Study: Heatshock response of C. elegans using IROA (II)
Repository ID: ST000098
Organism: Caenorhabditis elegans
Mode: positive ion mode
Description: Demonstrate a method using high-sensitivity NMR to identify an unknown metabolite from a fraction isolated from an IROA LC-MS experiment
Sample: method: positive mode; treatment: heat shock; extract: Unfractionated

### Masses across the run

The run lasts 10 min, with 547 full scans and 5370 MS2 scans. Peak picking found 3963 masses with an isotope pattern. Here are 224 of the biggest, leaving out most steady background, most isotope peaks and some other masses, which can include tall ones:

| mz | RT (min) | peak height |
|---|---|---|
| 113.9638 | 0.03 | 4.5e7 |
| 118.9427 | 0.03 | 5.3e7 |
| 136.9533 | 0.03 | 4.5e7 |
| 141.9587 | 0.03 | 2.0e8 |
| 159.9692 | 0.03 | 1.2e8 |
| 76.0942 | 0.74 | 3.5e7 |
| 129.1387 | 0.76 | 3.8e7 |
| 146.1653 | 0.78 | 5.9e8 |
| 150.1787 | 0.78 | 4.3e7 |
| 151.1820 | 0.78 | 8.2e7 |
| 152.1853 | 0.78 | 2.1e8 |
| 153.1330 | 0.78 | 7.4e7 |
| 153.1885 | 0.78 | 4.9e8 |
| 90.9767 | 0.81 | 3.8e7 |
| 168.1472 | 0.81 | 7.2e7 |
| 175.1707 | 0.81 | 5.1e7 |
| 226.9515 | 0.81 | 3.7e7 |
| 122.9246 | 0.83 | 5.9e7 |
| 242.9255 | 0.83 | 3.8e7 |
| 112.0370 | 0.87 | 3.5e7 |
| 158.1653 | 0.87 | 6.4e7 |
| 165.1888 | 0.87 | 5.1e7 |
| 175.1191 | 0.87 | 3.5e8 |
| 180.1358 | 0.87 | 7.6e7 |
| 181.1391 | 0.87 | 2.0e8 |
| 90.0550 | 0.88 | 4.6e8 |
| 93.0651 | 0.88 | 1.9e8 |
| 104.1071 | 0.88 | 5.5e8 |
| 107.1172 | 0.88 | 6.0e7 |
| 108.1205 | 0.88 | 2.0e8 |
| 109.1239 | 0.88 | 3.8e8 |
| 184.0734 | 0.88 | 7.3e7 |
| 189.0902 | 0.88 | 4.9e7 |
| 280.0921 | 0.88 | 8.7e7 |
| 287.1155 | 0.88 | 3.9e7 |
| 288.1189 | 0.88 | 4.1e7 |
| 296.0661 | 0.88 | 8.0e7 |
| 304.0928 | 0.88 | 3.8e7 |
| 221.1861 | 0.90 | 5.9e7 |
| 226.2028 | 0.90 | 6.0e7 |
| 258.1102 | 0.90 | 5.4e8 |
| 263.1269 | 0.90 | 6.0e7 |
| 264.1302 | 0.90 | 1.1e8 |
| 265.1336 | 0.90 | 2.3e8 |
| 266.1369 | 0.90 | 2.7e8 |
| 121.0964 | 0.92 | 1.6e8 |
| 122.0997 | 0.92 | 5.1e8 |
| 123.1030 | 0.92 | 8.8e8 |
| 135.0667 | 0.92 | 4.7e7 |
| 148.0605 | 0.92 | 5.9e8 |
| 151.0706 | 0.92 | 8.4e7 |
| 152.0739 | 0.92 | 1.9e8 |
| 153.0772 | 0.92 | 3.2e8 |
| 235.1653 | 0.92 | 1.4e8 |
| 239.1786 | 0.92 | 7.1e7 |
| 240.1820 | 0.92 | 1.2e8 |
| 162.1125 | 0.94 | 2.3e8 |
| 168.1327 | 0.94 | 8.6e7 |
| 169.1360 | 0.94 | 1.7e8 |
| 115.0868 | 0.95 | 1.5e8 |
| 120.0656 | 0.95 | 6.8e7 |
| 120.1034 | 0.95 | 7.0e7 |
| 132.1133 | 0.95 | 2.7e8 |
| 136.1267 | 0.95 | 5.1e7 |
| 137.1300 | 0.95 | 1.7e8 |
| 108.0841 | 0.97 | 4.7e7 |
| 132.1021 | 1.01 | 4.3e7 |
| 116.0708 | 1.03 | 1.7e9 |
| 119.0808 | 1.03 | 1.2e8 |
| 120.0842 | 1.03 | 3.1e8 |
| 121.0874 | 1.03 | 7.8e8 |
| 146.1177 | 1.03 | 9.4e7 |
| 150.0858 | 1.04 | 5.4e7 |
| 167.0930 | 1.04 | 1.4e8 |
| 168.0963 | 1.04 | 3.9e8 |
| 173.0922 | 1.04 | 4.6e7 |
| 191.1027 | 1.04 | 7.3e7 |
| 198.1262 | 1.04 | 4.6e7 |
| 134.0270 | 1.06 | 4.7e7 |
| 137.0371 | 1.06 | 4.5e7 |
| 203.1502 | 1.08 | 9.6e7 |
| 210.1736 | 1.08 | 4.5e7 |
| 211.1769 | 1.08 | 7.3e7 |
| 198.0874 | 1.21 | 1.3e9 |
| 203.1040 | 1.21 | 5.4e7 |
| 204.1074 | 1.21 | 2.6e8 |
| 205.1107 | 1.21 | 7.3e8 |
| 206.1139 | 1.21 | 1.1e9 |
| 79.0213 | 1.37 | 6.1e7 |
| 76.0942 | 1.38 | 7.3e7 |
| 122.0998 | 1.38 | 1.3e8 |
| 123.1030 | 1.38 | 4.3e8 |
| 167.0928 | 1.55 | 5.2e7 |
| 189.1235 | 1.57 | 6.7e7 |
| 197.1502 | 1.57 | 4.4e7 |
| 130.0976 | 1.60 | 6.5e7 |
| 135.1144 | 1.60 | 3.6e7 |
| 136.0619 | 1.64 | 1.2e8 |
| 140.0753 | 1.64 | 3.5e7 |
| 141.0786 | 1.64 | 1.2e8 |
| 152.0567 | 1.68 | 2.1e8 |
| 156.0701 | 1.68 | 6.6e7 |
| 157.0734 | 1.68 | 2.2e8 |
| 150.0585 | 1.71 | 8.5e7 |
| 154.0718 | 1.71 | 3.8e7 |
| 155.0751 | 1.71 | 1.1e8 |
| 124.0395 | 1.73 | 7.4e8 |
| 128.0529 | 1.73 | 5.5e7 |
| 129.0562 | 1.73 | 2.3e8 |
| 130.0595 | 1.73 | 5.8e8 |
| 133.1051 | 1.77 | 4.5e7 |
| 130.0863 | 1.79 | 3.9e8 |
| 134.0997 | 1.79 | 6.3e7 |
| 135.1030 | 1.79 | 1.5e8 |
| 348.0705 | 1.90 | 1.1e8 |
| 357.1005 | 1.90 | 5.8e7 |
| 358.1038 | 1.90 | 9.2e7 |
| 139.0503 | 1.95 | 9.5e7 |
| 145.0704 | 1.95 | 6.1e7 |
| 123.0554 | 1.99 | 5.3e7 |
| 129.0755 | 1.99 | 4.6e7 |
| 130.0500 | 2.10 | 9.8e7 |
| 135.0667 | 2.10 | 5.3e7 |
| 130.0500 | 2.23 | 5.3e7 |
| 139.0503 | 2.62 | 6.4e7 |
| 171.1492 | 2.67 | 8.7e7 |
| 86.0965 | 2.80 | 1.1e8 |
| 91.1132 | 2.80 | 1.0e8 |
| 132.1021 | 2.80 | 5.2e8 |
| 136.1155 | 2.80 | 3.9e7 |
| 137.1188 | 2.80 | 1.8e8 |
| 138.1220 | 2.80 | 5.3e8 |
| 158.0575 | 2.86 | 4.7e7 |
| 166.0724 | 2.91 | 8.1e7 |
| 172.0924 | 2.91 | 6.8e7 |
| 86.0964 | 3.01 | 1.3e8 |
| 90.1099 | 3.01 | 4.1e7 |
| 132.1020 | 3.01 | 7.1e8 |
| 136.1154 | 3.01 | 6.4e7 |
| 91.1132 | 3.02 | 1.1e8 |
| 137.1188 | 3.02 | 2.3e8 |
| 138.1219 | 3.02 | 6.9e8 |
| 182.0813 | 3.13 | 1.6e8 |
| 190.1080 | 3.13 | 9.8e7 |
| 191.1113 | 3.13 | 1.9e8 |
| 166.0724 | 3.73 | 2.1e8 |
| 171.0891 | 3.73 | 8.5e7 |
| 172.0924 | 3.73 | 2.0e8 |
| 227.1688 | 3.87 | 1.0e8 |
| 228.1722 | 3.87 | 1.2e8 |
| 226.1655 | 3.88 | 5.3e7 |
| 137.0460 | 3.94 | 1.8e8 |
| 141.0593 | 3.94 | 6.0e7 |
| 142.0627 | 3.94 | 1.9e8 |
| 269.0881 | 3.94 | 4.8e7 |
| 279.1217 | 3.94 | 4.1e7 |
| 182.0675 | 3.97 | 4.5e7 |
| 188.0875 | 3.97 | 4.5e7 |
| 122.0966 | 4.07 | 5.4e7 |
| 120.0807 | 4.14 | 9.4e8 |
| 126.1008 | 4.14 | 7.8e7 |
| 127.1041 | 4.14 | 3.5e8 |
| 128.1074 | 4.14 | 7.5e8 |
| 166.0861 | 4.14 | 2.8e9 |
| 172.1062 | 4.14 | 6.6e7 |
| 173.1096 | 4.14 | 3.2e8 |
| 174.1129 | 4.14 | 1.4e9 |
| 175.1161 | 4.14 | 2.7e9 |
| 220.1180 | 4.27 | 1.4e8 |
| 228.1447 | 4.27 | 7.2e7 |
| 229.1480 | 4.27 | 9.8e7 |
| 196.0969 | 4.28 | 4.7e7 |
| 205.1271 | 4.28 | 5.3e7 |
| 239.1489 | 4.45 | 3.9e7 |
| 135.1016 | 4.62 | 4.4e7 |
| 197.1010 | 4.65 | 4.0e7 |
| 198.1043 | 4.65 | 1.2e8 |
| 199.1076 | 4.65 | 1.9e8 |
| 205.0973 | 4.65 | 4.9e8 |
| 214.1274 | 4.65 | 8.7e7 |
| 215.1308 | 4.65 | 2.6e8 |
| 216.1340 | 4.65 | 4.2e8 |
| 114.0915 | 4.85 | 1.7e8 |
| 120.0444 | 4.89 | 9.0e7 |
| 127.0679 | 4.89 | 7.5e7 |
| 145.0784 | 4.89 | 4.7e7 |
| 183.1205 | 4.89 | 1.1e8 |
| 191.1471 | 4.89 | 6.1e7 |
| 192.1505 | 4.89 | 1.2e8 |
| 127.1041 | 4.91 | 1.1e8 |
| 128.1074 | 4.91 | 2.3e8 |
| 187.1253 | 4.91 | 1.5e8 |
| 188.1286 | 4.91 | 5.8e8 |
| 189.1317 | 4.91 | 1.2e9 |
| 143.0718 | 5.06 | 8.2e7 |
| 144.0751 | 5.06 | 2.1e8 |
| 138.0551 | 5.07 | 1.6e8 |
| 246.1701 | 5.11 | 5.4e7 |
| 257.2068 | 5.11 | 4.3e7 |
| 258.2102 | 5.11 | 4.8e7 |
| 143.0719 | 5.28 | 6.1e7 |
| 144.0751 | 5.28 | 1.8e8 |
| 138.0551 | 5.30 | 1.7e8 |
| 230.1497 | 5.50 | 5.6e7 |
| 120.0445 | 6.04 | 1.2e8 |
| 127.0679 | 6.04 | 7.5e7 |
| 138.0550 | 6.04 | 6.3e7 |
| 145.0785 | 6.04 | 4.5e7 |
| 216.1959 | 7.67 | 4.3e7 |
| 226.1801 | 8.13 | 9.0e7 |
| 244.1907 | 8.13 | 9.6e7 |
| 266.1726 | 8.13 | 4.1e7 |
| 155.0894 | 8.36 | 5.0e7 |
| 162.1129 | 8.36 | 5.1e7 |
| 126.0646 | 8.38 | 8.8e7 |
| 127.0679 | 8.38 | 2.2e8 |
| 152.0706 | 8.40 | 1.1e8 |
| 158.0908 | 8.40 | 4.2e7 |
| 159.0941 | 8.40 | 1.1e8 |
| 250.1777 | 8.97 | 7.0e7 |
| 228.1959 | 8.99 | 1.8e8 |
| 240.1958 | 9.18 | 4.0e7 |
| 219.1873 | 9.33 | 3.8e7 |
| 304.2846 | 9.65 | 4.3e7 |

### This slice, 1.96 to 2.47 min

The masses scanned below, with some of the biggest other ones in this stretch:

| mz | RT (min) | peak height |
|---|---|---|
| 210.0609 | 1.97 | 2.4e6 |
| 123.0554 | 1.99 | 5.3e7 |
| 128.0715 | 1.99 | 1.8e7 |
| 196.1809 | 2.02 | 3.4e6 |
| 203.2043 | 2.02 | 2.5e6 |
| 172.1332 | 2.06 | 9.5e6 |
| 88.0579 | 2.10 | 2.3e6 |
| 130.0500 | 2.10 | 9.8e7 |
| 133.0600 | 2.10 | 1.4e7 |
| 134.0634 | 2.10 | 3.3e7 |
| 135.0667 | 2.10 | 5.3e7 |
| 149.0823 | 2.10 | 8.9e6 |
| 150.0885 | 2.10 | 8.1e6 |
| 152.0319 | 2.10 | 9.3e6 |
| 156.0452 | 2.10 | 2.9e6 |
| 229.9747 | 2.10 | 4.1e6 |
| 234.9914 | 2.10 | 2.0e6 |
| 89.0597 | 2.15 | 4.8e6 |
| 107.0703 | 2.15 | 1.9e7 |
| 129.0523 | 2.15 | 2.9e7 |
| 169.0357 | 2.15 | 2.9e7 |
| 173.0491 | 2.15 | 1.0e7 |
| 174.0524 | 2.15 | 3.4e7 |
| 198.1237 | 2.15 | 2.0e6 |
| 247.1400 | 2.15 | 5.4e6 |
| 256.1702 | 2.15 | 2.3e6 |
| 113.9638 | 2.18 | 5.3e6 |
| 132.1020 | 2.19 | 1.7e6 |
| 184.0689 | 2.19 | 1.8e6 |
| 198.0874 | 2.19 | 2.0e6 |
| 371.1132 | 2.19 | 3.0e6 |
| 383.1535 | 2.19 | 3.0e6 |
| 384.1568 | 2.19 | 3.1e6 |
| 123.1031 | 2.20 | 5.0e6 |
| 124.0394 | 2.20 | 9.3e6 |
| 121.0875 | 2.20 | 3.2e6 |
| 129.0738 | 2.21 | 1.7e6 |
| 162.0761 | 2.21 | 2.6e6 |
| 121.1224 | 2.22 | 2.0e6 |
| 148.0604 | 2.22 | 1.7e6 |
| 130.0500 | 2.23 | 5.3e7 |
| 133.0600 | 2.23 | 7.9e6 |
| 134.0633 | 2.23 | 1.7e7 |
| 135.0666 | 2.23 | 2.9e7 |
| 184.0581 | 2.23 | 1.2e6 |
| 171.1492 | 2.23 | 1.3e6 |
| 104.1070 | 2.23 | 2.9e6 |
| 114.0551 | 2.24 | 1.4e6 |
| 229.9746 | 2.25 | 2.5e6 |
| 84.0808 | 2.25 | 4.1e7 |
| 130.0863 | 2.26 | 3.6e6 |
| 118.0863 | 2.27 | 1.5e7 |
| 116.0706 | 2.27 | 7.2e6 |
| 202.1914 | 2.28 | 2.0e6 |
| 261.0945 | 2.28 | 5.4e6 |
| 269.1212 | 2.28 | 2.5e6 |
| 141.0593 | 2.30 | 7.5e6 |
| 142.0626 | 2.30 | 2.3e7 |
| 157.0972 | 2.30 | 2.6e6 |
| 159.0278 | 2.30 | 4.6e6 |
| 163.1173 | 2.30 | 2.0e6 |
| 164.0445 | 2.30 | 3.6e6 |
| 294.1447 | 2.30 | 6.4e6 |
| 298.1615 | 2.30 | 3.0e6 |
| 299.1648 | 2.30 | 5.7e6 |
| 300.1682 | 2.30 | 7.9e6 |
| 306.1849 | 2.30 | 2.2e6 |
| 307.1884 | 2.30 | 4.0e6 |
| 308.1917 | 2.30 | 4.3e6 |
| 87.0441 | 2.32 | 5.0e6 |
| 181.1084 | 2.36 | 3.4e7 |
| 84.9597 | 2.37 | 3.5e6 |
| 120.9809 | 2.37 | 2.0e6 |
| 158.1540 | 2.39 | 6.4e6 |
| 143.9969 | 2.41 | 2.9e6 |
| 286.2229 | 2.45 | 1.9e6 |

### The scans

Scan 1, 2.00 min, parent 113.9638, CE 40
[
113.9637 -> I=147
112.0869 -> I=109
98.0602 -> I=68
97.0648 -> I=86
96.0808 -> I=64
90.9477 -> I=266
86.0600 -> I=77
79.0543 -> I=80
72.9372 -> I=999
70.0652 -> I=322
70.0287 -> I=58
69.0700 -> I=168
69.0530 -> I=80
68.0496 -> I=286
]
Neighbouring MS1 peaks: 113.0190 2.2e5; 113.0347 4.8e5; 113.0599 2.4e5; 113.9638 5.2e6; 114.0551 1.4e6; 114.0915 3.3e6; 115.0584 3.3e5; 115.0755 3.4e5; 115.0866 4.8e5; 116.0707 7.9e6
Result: Reads as iron adduct ion (FeC2H4NO+). (p = 0.97)

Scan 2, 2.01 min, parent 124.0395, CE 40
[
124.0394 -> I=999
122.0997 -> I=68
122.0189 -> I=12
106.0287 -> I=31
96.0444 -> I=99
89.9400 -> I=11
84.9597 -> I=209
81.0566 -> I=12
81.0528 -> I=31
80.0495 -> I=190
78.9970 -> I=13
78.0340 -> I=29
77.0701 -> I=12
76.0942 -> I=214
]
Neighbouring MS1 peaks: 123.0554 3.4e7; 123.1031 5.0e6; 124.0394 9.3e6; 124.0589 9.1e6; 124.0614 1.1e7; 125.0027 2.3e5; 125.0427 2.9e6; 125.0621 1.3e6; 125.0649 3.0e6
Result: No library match. Formula: undetermined. Precursor loses CO to 96.0444, CO2 to 80.0495. Small ions: 96.0444 C5H6NO+, 80.0495 C5H6N+, 78.0340 C5H4N+. The spectrum may be mixed.

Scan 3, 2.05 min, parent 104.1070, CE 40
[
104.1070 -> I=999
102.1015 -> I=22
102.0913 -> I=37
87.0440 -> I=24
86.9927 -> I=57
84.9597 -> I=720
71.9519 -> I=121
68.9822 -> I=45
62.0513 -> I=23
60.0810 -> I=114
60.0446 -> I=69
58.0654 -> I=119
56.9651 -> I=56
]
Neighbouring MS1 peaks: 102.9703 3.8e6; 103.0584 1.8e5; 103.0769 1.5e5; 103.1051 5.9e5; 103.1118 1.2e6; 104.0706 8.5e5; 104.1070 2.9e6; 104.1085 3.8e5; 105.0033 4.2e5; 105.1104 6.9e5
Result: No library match. Formula: undetermined. Precursor loses C2H6O to 58.0654. Small ions: 102.0913 C5H12NO+, 60.0810 C3H10N+, 60.0446 C2H6NO+, 58.0654 C3H8N+.

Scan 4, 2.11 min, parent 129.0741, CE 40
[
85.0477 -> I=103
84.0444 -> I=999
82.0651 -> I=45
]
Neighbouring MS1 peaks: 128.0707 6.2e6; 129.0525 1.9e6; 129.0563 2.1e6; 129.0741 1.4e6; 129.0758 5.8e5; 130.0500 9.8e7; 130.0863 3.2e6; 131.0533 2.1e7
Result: The ion is C6H10NO2+. The selected precursor is its M+1 isotope peak. (p = 0.98) The spectrum may be mixed.

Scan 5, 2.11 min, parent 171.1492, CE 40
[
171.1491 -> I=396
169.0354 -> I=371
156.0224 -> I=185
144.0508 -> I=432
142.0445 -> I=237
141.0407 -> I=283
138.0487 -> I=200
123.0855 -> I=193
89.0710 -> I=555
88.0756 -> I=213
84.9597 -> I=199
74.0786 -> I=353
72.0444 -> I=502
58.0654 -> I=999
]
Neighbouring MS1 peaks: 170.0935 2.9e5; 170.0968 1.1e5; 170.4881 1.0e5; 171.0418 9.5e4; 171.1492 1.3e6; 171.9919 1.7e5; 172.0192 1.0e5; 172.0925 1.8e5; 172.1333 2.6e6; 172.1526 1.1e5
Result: Tentative composition C9H19N2O+.

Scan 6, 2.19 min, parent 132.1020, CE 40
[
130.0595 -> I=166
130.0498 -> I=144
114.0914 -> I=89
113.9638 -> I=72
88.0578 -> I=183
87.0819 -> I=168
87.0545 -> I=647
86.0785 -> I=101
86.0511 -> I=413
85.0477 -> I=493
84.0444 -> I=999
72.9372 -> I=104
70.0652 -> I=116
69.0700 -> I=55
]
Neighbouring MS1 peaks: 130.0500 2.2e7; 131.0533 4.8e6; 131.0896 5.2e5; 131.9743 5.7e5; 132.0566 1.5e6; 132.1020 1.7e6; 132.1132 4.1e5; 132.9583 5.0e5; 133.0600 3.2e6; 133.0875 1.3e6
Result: The ion is C6H14NO2+. Some main peaks are unassigned, so the spectrum may be mixed. The spectrum may be mixed.

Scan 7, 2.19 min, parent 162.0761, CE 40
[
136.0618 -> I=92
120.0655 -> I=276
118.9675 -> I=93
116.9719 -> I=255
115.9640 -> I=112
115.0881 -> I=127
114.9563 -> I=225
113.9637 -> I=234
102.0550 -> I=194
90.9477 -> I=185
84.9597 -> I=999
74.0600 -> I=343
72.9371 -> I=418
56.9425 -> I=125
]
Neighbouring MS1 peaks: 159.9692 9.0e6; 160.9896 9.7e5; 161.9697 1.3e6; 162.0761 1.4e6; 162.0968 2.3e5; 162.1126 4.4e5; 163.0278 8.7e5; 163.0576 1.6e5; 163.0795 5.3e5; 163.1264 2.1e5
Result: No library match. Formula: undetermined. Small ions: 136.0618 C5H6N5+, 120.0655 C4H10NO3+, 102.0550 C4H8NO2+, 74.0600 C3H8NO+. The spectrum may be mixed.

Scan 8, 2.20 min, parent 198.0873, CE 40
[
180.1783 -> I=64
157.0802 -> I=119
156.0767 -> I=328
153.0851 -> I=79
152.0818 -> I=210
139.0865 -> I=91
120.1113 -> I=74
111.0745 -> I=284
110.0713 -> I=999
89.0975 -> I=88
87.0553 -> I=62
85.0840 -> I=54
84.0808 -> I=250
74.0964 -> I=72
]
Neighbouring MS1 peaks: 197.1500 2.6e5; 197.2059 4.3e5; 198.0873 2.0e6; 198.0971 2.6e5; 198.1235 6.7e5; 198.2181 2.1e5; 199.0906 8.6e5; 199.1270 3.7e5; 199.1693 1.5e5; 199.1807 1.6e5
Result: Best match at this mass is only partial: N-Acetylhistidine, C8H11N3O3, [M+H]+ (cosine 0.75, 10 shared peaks). Formula: undetermined. Precursor loses C2H2O to 156.0767, CH2O2 to 152.0818. Small ions: 156.0767 C6H10N3O2+, 152.0818 C7H10N3O+, 139.0865 C7H11N2O+, 110.0713 C5H8N3+, 87.0553 C3H7N2O+, 84.0808 C5H10N+, 74.0964 C4H12N+. Possible markers: 110.0713 (histidine immonium), 84.0808 (lysine or pipecolate immonium).

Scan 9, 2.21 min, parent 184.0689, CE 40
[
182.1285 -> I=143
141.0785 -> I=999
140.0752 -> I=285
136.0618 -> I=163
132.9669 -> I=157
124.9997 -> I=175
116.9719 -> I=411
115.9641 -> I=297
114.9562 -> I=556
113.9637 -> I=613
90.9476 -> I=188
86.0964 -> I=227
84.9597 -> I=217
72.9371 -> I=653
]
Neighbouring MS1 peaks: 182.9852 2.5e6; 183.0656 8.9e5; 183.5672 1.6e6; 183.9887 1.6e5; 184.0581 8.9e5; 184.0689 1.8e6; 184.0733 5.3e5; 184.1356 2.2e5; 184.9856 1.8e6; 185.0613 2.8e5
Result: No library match. Formula: undetermined. Small ions: 136.0618 C5H6N5+. Possible markers: 136.0618 (protonated adenine). The spectrum may be mixed.

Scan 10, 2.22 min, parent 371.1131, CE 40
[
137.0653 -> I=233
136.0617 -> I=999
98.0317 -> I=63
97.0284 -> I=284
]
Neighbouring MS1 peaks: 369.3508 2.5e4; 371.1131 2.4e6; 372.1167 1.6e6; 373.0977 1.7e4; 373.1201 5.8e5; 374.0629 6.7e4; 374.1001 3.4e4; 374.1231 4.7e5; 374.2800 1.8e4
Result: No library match. Formula: undetermined. Small ions: 136.0617 C5H6N5+, 97.0284 C5H5O2+. Possible markers: 136.0617 (protonated adenine).

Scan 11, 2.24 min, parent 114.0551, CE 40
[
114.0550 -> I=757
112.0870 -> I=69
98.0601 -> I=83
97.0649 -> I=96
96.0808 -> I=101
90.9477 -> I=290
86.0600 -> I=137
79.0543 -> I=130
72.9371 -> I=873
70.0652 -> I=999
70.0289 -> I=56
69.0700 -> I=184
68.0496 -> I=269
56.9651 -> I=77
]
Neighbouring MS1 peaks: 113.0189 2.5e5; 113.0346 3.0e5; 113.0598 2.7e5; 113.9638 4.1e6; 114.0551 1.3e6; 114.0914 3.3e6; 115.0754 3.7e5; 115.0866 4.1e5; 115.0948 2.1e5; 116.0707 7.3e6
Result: C5H8NO2+; most likely C5H7NO2 as [M+H]+. No structure assigned. The spectrum may be mixed.

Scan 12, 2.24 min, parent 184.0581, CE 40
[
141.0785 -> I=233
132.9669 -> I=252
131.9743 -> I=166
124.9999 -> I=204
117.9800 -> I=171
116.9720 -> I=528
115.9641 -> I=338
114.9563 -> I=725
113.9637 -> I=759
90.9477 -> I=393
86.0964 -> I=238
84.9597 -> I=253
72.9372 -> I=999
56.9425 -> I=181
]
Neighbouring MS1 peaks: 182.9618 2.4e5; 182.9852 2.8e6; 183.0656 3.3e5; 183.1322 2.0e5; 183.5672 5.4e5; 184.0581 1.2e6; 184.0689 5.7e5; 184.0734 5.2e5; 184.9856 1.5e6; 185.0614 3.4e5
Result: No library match. Formula: undetermined. The spectrum may be mixed.

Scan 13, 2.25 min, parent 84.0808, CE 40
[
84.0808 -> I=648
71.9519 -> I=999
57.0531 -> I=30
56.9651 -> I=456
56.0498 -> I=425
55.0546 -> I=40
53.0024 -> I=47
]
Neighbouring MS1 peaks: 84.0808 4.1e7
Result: The ion is C5H10N+.

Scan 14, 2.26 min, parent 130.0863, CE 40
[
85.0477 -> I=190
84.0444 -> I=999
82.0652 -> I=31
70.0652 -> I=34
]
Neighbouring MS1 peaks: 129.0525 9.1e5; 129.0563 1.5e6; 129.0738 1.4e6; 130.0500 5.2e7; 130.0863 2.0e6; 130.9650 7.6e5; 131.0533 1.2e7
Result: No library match. Formula: undetermined. Precursor loses C2H6O to 84.0444. Small ions: 84.0444 C4H6NO+. Possible markers: 84.0444 (glutamate or glutamine fragment). The spectrum may be mixed.

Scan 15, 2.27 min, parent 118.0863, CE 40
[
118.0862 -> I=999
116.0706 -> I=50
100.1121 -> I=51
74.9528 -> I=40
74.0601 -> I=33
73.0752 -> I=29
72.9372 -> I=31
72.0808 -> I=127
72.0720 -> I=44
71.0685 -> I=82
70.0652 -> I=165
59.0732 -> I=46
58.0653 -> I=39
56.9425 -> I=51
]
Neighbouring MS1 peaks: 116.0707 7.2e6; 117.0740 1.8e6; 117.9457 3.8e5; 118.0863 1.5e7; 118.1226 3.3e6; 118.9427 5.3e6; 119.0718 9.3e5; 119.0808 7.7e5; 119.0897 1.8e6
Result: The ion is C5H12NO2+.

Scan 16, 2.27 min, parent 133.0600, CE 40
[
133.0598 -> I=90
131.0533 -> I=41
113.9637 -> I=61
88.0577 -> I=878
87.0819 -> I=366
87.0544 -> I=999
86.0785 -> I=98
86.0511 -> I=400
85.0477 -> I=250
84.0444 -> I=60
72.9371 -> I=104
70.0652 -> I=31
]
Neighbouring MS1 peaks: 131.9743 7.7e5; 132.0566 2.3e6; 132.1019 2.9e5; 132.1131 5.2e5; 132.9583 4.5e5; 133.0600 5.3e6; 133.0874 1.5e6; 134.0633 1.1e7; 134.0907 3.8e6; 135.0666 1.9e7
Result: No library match. Formula: undetermined. Precursor loses CH2O2 to 87.0544. Small ions: 84.0444 C4H6NO+.

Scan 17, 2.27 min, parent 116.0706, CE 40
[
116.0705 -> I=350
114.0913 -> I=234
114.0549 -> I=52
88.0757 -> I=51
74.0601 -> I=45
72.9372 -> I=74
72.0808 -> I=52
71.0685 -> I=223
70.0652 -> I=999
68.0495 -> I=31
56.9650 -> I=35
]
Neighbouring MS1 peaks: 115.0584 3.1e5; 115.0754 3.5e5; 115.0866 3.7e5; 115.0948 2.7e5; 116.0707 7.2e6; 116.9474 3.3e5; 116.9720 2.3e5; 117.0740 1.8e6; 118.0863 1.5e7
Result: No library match. Formula: undetermined. Precursor loses CH2O2 to 70.0652. Small ions: 114.0549 C5H8NO2+, 88.0757 C4H10NO+, 72.0808 C4H10N+, 70.0652 C4H8N+. Possible markers: 70.0652 (proline immonium).

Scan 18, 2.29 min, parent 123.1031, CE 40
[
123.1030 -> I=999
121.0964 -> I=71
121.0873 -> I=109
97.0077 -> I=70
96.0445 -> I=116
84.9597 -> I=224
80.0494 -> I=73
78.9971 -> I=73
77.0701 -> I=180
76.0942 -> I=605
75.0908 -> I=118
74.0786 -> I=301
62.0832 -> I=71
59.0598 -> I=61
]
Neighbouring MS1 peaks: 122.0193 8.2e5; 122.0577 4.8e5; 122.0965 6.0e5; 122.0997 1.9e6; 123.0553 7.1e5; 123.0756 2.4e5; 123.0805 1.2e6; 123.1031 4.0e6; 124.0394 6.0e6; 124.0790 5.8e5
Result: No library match. Formula: undetermined. Small ions: 80.0494 C5H6N+.

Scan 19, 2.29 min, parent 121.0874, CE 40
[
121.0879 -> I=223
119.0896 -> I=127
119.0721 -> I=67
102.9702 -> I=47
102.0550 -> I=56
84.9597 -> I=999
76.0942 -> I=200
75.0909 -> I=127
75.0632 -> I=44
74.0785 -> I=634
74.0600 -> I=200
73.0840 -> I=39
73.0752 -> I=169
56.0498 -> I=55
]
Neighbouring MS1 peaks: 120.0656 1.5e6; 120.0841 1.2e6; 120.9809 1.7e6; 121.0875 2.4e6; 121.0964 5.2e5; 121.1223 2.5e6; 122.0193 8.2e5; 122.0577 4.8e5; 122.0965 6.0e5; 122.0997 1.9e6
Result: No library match. Formula: undetermined. Small ions: 56.0498 C3H6N+. The spectrum may be mixed.

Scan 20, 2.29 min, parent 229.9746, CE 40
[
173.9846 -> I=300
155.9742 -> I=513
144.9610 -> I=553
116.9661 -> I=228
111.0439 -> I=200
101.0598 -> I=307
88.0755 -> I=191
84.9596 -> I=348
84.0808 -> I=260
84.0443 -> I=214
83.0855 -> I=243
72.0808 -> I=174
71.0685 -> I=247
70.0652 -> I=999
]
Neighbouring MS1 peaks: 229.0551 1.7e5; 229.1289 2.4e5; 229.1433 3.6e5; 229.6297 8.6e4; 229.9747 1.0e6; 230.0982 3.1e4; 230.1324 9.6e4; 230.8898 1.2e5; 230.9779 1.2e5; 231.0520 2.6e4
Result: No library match. Formula: undetermined. Precursor loses C2H2O3 to 155.9742.

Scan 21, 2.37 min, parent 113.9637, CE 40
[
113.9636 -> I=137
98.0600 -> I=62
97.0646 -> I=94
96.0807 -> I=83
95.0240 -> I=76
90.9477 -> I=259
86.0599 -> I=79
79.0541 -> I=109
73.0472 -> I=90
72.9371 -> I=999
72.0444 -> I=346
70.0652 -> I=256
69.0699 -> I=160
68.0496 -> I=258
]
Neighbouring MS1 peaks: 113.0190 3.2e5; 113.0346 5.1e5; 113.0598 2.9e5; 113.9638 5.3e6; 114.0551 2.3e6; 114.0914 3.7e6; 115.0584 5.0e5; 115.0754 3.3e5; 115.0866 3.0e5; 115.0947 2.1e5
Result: Reads as iron adduct ion (FeC2H4NO+). (p = 0.97) The spectrum may be mixed.

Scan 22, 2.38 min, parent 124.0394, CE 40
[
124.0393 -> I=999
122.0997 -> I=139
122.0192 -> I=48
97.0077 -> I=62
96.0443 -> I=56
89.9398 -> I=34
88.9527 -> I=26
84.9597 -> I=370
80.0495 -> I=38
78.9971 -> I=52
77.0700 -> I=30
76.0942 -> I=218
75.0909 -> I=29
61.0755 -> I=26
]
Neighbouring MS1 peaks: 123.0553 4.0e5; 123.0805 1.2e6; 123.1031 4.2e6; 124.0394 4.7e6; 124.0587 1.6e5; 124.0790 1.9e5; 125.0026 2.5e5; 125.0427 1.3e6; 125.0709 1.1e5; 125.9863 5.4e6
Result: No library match. Formula: undetermined. Precursor loses CO to 96.0443, CO2 to 80.0495. Small ions: 96.0443 C5H6NO+, 80.0495 C5H6N+.

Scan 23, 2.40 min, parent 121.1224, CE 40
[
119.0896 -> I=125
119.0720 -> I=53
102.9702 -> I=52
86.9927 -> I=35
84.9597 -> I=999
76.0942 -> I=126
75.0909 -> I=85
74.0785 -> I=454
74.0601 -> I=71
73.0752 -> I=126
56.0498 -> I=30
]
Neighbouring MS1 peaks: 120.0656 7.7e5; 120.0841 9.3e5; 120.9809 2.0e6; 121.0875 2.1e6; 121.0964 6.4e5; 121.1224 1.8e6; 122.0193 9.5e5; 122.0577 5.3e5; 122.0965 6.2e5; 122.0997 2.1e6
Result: Tentative composition C6H17O2+. Another ion of the same compound would help confirm this. Some main peaks are unassigned, so the spectrum may be mixed. The spectrum may be mixed.

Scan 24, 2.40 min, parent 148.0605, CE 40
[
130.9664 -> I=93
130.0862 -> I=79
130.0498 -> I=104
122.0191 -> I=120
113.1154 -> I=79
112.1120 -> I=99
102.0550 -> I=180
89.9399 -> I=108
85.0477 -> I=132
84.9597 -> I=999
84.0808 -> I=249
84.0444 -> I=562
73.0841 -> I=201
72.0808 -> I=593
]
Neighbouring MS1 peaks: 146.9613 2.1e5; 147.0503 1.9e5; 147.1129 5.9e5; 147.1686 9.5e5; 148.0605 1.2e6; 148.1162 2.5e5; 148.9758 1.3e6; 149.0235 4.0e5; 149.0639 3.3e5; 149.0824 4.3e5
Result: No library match. Formula: undetermined. Precursor loses H2O to 130.0498, CH2O2 to 102.0550, CH2O2 + H2O to 84.0444. Small ions: 130.0498 C5H8NO3+, 102.0550 C4H8NO2+, 84.0444 C4H6NO+, 72.0808 C4H10N+. Possible markers: 84.0444 (glutamate or glutamine fragment).

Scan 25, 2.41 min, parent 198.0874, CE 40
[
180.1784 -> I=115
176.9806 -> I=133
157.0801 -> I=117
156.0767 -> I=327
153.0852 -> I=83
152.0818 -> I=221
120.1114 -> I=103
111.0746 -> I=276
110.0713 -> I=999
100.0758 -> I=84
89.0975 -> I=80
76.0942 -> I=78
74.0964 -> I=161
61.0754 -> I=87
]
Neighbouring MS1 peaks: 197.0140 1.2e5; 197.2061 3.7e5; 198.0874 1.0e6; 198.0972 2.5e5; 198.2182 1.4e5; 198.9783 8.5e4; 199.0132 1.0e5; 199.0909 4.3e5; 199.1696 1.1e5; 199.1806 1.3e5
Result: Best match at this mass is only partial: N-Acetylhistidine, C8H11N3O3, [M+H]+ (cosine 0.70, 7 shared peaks). Formula: undetermined. Precursor loses C2H2O to 156.0767, CH2O2 to 152.0818. Small ions: 156.0767 C6H10N3O2+, 152.0818 C7H10N3O+, 110.0713 C5H8N3+, 100.0758 C5H10NO+, 74.0964 C4H12N+. Possible markers: 110.0713 (histidine immonium).

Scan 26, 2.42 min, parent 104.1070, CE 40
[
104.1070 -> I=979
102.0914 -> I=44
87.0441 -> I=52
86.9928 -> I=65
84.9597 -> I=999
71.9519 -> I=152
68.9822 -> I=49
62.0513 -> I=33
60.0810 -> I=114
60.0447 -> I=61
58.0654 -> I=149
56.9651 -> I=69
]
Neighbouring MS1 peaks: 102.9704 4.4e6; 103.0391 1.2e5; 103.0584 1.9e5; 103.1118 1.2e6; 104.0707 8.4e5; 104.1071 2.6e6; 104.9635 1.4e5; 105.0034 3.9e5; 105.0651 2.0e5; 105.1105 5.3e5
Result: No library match. Formula: undetermined. Precursor loses C2H6O to 58.0654. Small ions: 60.0810 C3H10N+, 60.0447 C2H6NO+, 58.0654 C3H8N+.

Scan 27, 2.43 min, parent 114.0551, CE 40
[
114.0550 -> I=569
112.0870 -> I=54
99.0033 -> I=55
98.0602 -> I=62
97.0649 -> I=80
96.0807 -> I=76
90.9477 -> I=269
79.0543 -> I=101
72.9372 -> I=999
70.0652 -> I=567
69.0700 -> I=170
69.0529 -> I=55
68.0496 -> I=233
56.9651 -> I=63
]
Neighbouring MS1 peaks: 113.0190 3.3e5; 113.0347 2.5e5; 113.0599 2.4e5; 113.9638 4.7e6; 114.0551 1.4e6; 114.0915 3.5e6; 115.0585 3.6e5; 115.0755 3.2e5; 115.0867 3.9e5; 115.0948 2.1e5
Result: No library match. Formula: undetermined. Precursor loses CO2 to 70.0652. Small ions: 98.0602 C5H8NO+, 70.0652 C4H8N+, 68.0496 C4H6N+. Possible markers: 70.0652 (proline immonium). The spectrum may be mixed.

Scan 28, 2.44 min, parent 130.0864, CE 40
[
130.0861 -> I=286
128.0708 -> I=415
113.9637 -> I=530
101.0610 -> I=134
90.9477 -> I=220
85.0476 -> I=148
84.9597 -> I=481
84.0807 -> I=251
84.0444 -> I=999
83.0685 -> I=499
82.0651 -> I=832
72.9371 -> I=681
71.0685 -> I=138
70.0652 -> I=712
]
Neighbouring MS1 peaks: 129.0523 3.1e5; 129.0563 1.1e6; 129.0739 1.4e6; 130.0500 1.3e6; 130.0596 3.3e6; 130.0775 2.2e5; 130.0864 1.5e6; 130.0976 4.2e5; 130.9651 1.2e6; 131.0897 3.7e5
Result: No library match. Formula: undetermined. Precursor loses C2H6O to 84.0444, C2H4O2 to 70.0652. Small ions: 128.0708 C6H10NO2+, 84.0807 C5H10N+, 84.0444 C4H6NO+, 82.0651 C5H8N+, 70.0652 C4H8N+. Possible markers: 84.0807 (lysine or pipecolate immonium), 84.0444 (glutamate or glutamine fragment), 70.0652 (proline immonium). The spectrum may be mixed.

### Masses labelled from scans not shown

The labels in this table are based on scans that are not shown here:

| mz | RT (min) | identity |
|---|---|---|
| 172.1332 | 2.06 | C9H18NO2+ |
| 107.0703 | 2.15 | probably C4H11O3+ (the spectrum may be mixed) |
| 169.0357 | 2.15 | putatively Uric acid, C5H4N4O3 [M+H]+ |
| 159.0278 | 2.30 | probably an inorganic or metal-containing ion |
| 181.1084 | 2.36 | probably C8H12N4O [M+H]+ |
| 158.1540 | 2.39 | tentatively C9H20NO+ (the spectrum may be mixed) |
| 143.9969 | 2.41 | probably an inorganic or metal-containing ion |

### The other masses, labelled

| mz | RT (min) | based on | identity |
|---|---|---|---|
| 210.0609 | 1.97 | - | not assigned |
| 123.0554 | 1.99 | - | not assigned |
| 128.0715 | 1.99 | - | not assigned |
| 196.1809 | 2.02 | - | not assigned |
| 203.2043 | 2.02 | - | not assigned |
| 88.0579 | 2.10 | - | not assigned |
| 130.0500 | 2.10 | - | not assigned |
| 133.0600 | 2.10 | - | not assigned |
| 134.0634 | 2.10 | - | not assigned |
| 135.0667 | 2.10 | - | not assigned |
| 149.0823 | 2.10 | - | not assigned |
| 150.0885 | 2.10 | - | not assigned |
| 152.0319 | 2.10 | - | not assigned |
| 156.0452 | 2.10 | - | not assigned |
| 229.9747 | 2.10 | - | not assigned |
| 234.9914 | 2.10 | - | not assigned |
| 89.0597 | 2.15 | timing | probably [M+H-H2O]+ of the molecule that gives 107.0703 (C4H10O3) |
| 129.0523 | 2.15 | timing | probably [M+Na]+ of the molecule that gives 107.0703 (C4H10O3) |
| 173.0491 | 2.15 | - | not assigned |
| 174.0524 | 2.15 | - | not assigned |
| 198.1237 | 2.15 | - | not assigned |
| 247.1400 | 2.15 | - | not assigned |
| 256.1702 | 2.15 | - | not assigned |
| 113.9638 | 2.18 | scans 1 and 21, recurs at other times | probably an iron adduct ion (perhaps background, or a peak's tail) |
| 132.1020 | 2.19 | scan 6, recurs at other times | probably C6H14NO2+ (the spectrum may be mixed) (perhaps background, or a peak's tail) |
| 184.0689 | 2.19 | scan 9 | not assigned |
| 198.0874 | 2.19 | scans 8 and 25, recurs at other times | not assigned (perhaps background, or a peak's tail) |
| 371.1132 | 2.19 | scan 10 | not assigned |
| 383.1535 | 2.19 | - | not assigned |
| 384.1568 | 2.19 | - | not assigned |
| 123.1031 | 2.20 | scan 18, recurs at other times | not assigned (perhaps background, or a peak's tail) |
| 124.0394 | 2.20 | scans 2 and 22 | not assigned |
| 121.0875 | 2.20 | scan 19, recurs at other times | not assigned (perhaps background, or a peak's tail) |
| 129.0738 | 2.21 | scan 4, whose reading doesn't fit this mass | not assigned |
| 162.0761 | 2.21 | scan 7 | not assigned |
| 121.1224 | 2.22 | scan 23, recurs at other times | tentatively C6H17O2+ (the spectrum may be mixed) (perhaps background, or a peak's tail) |
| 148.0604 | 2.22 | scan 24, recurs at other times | not assigned (perhaps background, or a peak's tail) |
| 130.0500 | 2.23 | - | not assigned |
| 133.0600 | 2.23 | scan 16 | not assigned |
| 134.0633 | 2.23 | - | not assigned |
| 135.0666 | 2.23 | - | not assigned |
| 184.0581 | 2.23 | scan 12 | not assigned |
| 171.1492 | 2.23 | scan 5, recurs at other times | tentatively C9H19N2O+ (perhaps background, or a peak's tail) |
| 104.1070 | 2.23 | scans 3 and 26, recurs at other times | not assigned (perhaps background, or a peak's tail) |
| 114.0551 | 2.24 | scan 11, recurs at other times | probably C5H7NO2 [M+H]+ (the spectrum may be mixed) (perhaps background, or a peak's tail) |
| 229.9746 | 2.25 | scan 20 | not assigned |
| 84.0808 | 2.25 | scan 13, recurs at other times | probably C5H10N+ (perhaps background, or a peak's tail) |
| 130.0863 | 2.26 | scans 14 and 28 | not assigned |
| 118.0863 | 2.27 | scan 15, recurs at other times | probably C5H12NO2+ (perhaps background, or a peak's tail) |
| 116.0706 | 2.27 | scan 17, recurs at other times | not assigned (perhaps background, or a peak's tail) |
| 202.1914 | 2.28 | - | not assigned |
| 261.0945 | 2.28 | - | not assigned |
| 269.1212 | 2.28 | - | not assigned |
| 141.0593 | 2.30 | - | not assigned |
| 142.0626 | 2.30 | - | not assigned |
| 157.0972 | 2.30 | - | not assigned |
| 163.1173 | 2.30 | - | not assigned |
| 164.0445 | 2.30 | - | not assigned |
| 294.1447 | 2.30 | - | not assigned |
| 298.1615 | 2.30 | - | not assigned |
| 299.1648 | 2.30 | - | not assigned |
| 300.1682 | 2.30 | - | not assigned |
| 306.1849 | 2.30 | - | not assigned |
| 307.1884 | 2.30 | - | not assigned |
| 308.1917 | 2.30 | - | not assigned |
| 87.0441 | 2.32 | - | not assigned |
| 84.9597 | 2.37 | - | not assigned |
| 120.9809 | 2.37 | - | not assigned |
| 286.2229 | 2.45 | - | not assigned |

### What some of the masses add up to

- At 2.15 min, 3 masses probably come from one molecule, C4H10O3: 107.0703 [M+H]+, 129.0523 [M+Na]+ and 89.0597 [M+H-H2O]+.